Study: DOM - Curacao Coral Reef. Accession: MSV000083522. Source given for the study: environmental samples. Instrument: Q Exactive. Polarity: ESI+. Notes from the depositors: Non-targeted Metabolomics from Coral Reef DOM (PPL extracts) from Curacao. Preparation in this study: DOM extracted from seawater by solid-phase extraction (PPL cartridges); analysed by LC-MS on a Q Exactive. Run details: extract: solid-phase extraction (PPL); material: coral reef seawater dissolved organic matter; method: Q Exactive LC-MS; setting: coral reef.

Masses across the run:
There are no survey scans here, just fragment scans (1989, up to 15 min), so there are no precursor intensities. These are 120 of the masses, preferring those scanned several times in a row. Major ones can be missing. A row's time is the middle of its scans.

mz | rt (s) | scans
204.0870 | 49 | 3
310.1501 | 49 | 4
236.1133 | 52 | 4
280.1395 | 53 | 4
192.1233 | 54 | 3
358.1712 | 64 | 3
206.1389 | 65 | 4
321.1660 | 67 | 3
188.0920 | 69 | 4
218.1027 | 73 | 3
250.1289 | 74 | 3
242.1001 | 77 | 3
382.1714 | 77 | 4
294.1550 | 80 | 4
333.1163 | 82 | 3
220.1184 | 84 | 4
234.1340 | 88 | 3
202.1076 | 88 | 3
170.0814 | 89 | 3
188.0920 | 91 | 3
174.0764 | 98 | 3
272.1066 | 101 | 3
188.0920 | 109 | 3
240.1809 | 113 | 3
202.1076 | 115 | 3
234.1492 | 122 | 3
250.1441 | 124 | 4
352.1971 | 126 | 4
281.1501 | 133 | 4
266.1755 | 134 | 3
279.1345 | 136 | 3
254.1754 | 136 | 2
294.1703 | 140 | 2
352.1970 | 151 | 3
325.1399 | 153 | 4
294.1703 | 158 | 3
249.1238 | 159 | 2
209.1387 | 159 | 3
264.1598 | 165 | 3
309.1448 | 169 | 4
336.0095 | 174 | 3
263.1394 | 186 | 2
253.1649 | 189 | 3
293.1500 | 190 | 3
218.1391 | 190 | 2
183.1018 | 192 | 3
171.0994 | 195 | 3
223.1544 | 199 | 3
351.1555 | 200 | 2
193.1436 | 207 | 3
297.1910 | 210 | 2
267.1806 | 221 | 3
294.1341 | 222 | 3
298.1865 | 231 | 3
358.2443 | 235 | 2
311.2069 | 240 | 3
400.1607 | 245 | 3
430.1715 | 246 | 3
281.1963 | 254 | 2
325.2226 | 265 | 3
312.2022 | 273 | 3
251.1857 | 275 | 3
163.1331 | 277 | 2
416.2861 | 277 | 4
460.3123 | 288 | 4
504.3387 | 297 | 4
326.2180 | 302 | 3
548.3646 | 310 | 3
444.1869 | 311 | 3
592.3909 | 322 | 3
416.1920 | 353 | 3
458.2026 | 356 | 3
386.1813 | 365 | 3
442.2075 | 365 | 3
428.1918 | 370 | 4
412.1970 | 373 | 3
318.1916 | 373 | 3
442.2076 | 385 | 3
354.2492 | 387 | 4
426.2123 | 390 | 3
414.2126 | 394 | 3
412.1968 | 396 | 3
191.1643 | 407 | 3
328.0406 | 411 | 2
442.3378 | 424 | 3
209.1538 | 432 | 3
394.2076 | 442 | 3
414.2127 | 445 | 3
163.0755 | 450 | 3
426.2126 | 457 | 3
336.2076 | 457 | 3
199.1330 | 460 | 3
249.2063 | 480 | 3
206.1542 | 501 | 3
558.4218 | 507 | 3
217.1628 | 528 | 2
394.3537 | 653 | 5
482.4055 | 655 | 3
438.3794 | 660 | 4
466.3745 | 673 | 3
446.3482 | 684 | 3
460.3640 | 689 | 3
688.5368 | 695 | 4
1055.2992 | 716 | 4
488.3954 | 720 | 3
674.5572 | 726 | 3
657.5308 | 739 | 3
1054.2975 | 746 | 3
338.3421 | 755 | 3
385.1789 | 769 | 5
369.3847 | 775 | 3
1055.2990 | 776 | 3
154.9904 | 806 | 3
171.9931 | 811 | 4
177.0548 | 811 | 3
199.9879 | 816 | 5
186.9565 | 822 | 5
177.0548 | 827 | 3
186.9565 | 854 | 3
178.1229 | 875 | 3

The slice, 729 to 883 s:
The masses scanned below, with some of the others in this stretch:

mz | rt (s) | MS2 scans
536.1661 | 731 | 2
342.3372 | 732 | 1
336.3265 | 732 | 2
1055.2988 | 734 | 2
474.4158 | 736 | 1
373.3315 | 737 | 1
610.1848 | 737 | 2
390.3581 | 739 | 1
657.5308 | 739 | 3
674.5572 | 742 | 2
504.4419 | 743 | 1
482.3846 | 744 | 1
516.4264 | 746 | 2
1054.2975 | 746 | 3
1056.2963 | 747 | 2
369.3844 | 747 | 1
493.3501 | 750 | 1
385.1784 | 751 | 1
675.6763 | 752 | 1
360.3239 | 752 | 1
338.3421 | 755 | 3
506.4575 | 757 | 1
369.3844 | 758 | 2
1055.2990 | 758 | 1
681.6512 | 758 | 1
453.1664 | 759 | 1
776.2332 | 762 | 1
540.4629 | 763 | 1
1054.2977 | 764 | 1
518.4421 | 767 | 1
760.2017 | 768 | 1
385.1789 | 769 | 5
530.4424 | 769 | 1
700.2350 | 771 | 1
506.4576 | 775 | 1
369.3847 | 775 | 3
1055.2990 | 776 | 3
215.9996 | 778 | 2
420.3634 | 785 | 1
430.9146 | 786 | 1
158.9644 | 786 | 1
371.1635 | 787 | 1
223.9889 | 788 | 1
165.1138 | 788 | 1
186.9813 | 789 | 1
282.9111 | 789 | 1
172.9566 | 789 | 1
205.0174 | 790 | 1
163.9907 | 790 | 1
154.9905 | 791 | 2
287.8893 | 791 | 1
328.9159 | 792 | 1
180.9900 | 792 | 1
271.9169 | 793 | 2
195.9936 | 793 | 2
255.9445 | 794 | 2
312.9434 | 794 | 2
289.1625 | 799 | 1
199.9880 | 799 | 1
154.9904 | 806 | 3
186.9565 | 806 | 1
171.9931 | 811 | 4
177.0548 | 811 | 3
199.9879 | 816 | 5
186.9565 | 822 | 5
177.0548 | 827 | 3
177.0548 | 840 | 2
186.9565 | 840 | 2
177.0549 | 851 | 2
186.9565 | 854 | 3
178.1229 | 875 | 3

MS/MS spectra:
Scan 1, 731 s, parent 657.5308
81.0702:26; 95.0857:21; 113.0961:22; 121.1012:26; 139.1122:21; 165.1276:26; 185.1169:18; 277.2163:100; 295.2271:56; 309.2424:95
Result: Ion formula probably C38H73O8+. Estimated probability 0.57.
Peaks:
309.2424 C19H33O3+
295.2271 C18H31O3+
277.2163 C18H29O2+
185.1169 C10H17O3+
165.1276 C11H17O+
139.1122 C9H15O+
121.1012 C9H13+
113.0961 C7H13O+
95.0857 C7H11+
81.0702 C6H9+

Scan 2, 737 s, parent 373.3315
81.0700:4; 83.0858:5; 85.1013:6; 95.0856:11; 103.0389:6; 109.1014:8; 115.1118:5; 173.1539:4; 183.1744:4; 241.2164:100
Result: Ion C22H45O4+, likely [M+H]+ of C22H44O4; structure open. Estimated probability 0.88. Class: Fatty Acyls.
Peaks:
241.2164 C15H29O2+
183.1744 C12H23O+
115.1118 C7H15O+
109.1014 C8H13+
103.0389 C4H7O3+
95.0856 C7H11+
85.1013 C6H13+
83.0858 C6H11+

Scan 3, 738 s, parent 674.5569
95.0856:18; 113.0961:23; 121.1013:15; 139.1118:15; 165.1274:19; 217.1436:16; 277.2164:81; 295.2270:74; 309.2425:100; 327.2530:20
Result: The ion is C38H76NO8+. Estimated probability 0.97.
Peaks:
327.2530 C19H35O4+
309.2425 C19H33O3+
295.2270 C18H31O3+
277.2164 C18H29O2+
217.1436 C11H21O4+
165.1274 C11H17O+
139.1118 C9H15O+
121.1013 C9H13+
113.0961 C7H13O+
95.0856 C7H11+

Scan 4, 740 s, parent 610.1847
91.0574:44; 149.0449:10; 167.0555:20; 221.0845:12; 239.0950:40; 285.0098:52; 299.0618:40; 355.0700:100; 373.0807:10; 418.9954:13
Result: Reads as siloxane background ion. Estimated probability 0.95.

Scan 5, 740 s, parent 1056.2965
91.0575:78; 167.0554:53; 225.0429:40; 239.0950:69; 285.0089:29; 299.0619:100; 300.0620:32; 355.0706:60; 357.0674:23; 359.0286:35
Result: Reads as siloxane background ion. Estimated probability 0.95.

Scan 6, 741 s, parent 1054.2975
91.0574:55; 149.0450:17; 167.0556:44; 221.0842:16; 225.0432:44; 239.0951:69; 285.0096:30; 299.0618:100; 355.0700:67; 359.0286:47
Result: Reads as siloxane background ion. Estimated probability 0.95.

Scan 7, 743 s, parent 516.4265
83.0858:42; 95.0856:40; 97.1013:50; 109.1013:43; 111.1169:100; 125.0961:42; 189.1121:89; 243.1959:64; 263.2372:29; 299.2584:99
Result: Ion C29H58NO6+, likely [M+NH4]+ of C29H54O6; structure open. Estimated probability 0.83.
Peaks:
299.2584 C18H35O3+
263.2372 C18H31O+
243.1959 C14H27O3+
189.1121 C9H17O4+
125.0961 C8H13O+
111.1169 C8H15+
109.1013 C8H13+
97.1013 C7H13+
95.0856 C7H11+
83.0858 C6H11+

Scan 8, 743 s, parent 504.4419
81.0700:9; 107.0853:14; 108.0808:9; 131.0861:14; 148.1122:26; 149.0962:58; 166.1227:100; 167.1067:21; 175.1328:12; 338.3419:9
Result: The ion is C32H58NO3+. Estimated probability 0.98.
Peaks:
338.3419 C22H44NO+
175.1328 C9H19O3+
167.1067 C10H15O2+
166.1227 C10H16NO+
149.0962 C10H13O+
148.1122 C10H14N+
131.0861 C10H11+
108.0808 C7H10N+
107.0853 C8H11+
81.0700 C6H9+

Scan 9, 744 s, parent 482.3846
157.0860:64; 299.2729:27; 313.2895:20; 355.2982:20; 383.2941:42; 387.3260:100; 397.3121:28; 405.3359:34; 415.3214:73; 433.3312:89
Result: Ion C28H52NO5+, likely [M+NH4]+ of C28H48O5; structure open. Estimated probability 0.97.
Peaks:
433.3312 C27H45O4+
415.3214 C27H43O3+
405.3359 C26H45O3+
387.3260 C26H43O2+
383.2941 C26H39O2+
157.0860 C8H13O3+

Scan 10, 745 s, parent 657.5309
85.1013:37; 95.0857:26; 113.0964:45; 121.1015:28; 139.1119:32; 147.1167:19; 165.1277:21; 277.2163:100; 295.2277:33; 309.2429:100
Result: Ion formula probably C38H73O8+. Estimated probability 0.57.
Peaks:
309.2429 C19H33O3+
295.2277 C18H31O3+
277.2163 C18H29O2+
165.1277 C11H17O+
147.1167 C11H15+
139.1119 C9H15O+
121.1015 C9H13+
113.0964 C7H13O+
95.0857 C7H11+
85.1013 C6H13+

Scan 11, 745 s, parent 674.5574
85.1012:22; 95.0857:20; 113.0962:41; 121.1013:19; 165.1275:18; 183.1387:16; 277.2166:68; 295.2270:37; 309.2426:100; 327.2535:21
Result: Ion C38H76NO8+, likely [M+NH4]+ of C38H72O8; structure open. Estimated probability 0.96.
Peaks:
327.2535 C19H35O4+
309.2426 C19H33O3+
295.2270 C18H31O3+
277.2166 C18H29O2+
183.1387 C11H19O2+
165.1275 C11H17O+
121.1013 C9H13+
113.0962 C7H13O+
95.0857 C7H11+
85.1012 C6H13+

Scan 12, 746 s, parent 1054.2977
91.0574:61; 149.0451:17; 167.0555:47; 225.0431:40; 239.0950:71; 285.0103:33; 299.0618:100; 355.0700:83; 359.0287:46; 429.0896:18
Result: Reads as siloxane background ion. Estimated probability 0.95.

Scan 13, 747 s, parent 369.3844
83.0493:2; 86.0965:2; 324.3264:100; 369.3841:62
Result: Likely Stearamidopropyl dimethylamine, CCCCCCCCCCCCCCCCCC(=O)NCCCN(C)C or a close isomer (C23H48N2O, [M+H]+). Estimated probability 0.81. Class: Fatty Acyls.
Peaks:
369.3841 precursor
324.3264 C21H42NO+

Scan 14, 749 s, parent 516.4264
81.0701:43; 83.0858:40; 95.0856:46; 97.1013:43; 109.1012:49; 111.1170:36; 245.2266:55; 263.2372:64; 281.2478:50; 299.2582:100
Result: Ion C29H58NO6+, likely [M+NH4]+ of C29H54O6; structure open. Estimated probability 0.97.
Peaks:
299.2582 C18H35O3+
281.2478 C18H33O2+
263.2372 C18H31O+
245.2266 C18H29+
111.1170 C8H15+
109.1012 C8H13+
97.1013 C7H13+
95.0856 C7H11+
83.0858 C6H11+
81.0701 C6H9+

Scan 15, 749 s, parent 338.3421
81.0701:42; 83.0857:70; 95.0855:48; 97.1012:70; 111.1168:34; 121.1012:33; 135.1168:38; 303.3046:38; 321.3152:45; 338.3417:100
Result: The ion is C22H44NO+. Estimated probability 1.00. Class: Fatty Acyls. Possibly formed in the source.
Peaks:
338.3417 precursor
321.3152 C22H41O+
303.3046 C22H39+
135.1168 C10H15+
121.1012 C9H13+
111.1168 C8H15+
97.1012 C7H13+
95.0855 C7H11+
83.0857 C6H11+
81.0701 C6H9+

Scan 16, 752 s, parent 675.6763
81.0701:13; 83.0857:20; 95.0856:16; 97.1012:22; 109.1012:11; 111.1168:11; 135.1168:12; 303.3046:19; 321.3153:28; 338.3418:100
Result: The ion is C44H87N2O2+. Estimated probability 0.99. Class: Fatty Acyls.
Peaks:
338.3418 C22H44NO+
321.3153 C22H41O+
303.3046 C22H39+
135.1168 C10H15+
111.1168 C8H15+
109.1012 C8H13+
97.1012 C7H13+
95.0856 C7H11+
83.0857 C6H11+
81.0701 C6H9+

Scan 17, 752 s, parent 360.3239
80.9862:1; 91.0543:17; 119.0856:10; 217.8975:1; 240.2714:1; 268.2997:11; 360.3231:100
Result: Tentatively the lipid FA 22:1 amide (C22H43NO, [M+Na]+). Another ion of the same compound would help confirm this. Estimated probability 0.51.
Peaks:
360.3231 precursor
268.2997 C18H38N+
119.0856 C9H11+
91.0543 C7H7+

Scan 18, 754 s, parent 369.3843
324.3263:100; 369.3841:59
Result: Likely Stearamidopropyl dimethylamine, CCCCCCCCCCCCCCCCCC(=O)NCCCN(C)C or a close isomer (C23H48N2O, [M+H]+). Estimated probability 0.81. Class: Fatty Acyls.
Peaks:
369.3841 precursor
324.3263 C21H42NO+

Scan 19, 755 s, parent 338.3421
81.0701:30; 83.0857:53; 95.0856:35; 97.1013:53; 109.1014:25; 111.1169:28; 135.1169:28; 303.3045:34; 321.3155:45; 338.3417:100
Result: Comes out with scan 17, and the two masses fit one molecule, C22H43NO, as [M+Na]+ there and [M+H]+ here. The ion is then C22H44NO+.
Peaks:
338.3417 precursor
321.3155 C22H41O+
303.3045 C22H39+
135.1169 C10H15+
111.1169 C8H15+
109.1014 C8H13+
97.1013 C7H13+
95.0856 C7H11+
83.0857 C6H11+
81.0701 C6H9+

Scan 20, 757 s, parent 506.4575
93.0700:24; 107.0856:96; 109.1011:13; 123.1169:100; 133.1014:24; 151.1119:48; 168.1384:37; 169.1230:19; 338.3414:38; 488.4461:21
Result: The ion is C32H60NO3+. Estimated probability 0.96.
Peaks:
488.4461 C32H58NO2+
338.3414 C22H44NO+
169.1230 C10H17O2+
168.1384 C10H18NO+
151.1119 C10H15O+
133.1014 C10H13+
123.1169 C9H15+
109.1011 C8H13+
107.0856 C8H11+
93.0700 C7H9+

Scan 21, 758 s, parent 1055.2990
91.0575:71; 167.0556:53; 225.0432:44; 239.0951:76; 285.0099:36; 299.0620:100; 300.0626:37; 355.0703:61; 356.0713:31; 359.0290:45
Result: Reads as siloxane background ion. Estimated probability 0.95.

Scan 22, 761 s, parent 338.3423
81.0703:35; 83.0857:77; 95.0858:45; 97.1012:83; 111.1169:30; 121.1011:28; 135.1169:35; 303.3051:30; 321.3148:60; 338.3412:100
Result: Elutes with scan 17, and the two masses fit one molecule, C22H43NO, as [M+Na]+ there and [M+H]+ here. The ion is then C22H44NO+.
Peaks:
338.3412 precursor
321.3148 C22H41O+
303.3051 C22H39+
135.1169 C10H15+
121.1011 C9H13+
111.1169 C8H15+
97.1012 C7H13+
95.0858 C7H11+
83.0857 C6H11+
81.0703 C6H9+

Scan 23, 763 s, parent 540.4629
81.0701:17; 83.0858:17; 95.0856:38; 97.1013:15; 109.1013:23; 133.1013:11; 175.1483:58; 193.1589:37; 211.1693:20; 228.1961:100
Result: Ion formula probably C32H62NO5+. Estimated probability 0.76.
Peaks:
228.1961 C13H26NO2+
211.1693 C13H23O2+
193.1589 C13H21O+
175.1483 C13H19+
133.1013 C10H13+
109.1013 C8H13+
97.1013 C7H13+
95.0856 C7H11+
83.0858 C6H11+
81.0701 C6H9+

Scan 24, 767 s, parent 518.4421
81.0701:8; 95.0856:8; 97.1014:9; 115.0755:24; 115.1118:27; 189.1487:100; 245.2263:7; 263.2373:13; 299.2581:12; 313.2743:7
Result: Ion C29H60NO6+, likely [M+NH4]+ of C29H56O6; structure open. Estimated probability 0.97. Class: Fatty Acyls.
Peaks:
313.2743 C19H37O3+
299.2581 C18H35O3+
263.2373 C18H31O+
245.2263 C18H29+
189.1487 C10H21O3+
115.1118 C7H15O+
115.0755 C6H11O2+
97.1014 C7H13+
95.0856 C7H11+
81.0701 C6H9+

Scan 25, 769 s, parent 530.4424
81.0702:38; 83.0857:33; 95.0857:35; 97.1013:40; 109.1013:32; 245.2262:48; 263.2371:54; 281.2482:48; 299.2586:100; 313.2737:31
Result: Ion C30H60NO6+, likely [M+NH4]+ of C30H56O6; structure open. Estimated probability 0.91.
Peaks:
313.2737 C19H37O3+
299.2586 C18H35O3+
281.2482 C18H33O2+
263.2371 C18H31O+
245.2262 C18H29+
109.1013 C8H13+
97.1013 C7H13+
95.0857 C7H11+
83.0857 C6H11+
81.0702 C6H9+

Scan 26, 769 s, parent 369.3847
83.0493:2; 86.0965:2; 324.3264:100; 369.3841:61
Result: Likely Stearamidopropyl dimethylamine, CCCCCCCCCCCCCCCCCC(=O)NCCCN(C)C or a close isomer (C23H48N2O, [M+H]+). Estimated probability 0.81. Class: Fatty Acyls.
Peaks:
369.3841 precursor
324.3264 C21H42NO+

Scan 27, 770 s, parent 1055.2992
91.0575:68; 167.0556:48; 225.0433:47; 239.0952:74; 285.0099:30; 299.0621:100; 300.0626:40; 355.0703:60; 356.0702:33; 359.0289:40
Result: Reads as siloxane background ion. Estimated probability 0.95.

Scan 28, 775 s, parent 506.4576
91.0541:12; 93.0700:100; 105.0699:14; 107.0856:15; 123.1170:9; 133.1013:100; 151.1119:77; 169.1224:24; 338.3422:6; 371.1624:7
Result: The ion is C32H60NO3+. Estimated probability 0.96.
Peaks:
338.3422 C22H44NO+
169.1224 C10H17O2+
151.1119 C10H15O+
133.1013 C10H13+
123.1170 C9H15+
107.0856 C8H11+
105.0699 C8H9+
93.0700 C7H9+
91.0541 C7H7+

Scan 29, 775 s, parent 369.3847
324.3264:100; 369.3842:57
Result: Likely Stearamidopropyl dimethylamine, CCCCCCCCCCCCCCCCCC(=O)NCCCN(C)C or a close isomer (C23H48N2O, [M+H]+). Estimated probability 0.81. Class: Fatty Acyls.
Peaks:
369.3842 precursor
324.3264 C21H42NO+

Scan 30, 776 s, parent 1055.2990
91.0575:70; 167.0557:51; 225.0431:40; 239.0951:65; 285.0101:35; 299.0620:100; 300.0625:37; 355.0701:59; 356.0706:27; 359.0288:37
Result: Reads as siloxane background ion. Estimated probability 0.95.

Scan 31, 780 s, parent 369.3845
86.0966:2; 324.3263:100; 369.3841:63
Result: Likely Stearamidopropyl dimethylamine, CCCCCCCCCCCCCCCCCC(=O)NCCCN(C)C or a close isomer (C23H48N2O, [M+H]+). Estimated probability 0.81. Class: Fatty Acyls.
Peaks:
369.3841 precursor
324.3263 C21H42NO+

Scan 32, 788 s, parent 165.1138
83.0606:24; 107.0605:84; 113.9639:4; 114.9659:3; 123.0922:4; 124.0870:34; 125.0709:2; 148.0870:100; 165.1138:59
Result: The ion is C8H13N4+. Estimated probability 1.00.
Peaks:
165.1138 precursor
148.0870 C8H10N3+
124.0870 C6H10N3+
107.0605 C6H7N2+
83.0606 C4H7N2+

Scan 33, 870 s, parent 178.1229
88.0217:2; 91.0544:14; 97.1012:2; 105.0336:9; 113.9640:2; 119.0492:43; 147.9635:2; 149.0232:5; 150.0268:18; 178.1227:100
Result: The ion is C11H16NO+. Estimated probability 1.00.
Peaks:
178.1227 precursor
119.0492 C8H7O+
105.0336 C7H5O+
97.1012 C7H13+
91.0544 C7H7+
Possible structures for C11H16NO [M]+ (probability):
trimethyl(phenacyl)azanium, C[N+](C)(C)CC(=O)c1ccccc1 (51%)
other (49%)

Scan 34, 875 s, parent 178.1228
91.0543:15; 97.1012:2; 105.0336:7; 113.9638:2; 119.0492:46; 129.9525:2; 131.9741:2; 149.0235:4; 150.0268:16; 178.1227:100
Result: The ion is C11H16NO+. Estimated probability 1.00.
Peaks:
178.1227 precursor
119.0492 C8H7O+
105.0336 C7H5O+
97.1012 C7H13+
91.0543 C7H7+
Possible structures for C11H16NO [M]+ (probability):
trimethyl(phenacyl)azanium, C[N+](C)(C)CC(=O)c1ccccc1 (51%)
other (49%)

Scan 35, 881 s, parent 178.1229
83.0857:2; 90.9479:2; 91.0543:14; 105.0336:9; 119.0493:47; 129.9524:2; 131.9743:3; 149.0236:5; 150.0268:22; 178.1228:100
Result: The ion is C11H16NO+. Estimated probability 1.00.
Peaks:
178.1228 precursor
119.0493 C8H7O+
105.0336 C7H5O+
91.0543 C7H7+
83.0857 C6H11+
Possible structures for C11H16NO [M]+ (probability):
trimethyl(phenacyl)azanium, C[N+](C)(C)CC(=O)c1ccccc1 (51%)
other (49%)

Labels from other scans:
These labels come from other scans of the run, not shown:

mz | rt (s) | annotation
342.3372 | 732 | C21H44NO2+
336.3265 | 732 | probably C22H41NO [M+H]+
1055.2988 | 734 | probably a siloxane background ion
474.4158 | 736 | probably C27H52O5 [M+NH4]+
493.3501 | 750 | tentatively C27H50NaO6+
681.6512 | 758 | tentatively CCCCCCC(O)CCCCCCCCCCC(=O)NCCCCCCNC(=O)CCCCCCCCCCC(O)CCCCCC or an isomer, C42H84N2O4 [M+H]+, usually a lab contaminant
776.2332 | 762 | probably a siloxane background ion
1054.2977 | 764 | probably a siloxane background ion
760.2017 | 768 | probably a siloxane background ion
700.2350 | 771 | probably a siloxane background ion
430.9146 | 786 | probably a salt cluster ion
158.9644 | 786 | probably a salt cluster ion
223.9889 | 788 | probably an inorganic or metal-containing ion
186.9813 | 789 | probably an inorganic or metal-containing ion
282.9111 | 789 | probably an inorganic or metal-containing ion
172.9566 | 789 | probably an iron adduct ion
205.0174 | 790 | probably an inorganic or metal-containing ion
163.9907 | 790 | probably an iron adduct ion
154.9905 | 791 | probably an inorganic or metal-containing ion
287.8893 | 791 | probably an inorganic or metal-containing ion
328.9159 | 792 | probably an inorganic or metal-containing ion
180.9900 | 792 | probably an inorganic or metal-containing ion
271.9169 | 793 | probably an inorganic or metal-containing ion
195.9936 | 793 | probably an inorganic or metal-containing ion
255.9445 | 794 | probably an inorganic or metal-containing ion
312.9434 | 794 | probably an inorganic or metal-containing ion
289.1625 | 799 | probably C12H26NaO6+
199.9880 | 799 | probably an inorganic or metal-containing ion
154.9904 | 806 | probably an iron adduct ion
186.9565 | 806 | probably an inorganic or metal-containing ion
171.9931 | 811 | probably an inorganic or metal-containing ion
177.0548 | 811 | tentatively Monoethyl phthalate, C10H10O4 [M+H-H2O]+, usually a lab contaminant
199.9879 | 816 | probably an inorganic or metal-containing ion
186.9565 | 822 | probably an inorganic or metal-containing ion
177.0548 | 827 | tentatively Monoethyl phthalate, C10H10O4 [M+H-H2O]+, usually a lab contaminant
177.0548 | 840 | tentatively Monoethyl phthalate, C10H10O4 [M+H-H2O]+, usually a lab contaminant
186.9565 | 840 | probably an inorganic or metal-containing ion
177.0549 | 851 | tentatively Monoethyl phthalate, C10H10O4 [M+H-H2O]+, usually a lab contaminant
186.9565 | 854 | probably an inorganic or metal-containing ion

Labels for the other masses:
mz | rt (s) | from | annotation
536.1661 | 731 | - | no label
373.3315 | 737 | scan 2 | probably C22H44O4 [M+H]+
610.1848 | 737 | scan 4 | probably a siloxane background ion
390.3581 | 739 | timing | probably [M+NH4]+ of the molecule that gives 373.3315 (C22H44O4)
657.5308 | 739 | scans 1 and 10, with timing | probably [M+H]+ of the molecule that gives 674.5572 (C38H72O8)
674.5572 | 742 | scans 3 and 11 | probably C38H72O8 [M+NH4]+
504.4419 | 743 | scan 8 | C32H58NO3+
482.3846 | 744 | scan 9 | probably C28H48O5 [M+NH4]+
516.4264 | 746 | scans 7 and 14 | probably C29H54O6 [M+NH4]+
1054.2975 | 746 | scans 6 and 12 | probably a siloxane background ion
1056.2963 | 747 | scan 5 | probably a siloxane background ion
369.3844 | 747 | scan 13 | likely Stearamidopropyl dimethylamine or an isomer, C23H48N2O [M+H]+, usually a lab contaminant
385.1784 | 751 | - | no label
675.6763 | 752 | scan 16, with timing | probably [2M+H]+ of the molecule that gives 360.3239 (tentatively FA 22:1 amide), usually a lab contaminant
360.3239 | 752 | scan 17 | tentatively FA 22:1 amide, C22H43NO [M+Na]+, usually a lab contaminant
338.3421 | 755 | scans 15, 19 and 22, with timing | probably [M+H]+ of the molecule that gives 360.3239 (tentatively FA 22:1 amide), usually a lab contaminant
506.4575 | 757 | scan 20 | C32H60NO3+
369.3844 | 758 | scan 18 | likely Stearamidopropyl dimethylamine or an isomer, C23H48N2O [M+H]+, usually a lab contaminant
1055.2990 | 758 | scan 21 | probably a siloxane background ion
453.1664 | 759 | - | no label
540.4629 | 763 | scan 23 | tentatively C32H62NO5+
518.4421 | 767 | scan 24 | probably C29H56O6 [M+NH4]+
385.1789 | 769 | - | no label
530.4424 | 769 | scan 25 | probably C30H56O6 [M+NH4]+
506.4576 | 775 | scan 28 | C32H60NO3+
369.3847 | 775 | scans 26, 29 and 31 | likely Stearamidopropyl dimethylamine or an isomer, C23H48N2O [M+H]+, usually a lab contaminant
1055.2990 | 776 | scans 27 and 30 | probably a siloxane background ion
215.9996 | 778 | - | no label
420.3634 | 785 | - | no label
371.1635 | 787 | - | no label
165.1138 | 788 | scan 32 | C8H13N4+
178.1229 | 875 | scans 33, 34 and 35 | C11H16NO+

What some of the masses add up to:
- At 737 s, 2 masses probably come from one molecule, C22H44O4: 373.3315 [M+H]+ and 390.3581 [M+NH4]+.
- At 742 s, 2 masses probably come from one molecule, C38H72O8: 674.5572 [M+NH4]+ and 657.5308 [M+H]+.
- At 752 s, 3 masses probably come from one molecule, tentatively FA 22:1 amide (C22H43NO), usually a lab contaminant: 360.3239 [M+Na]+, 338.3421 [M+H]+ and 675.6763 [2M+H]+.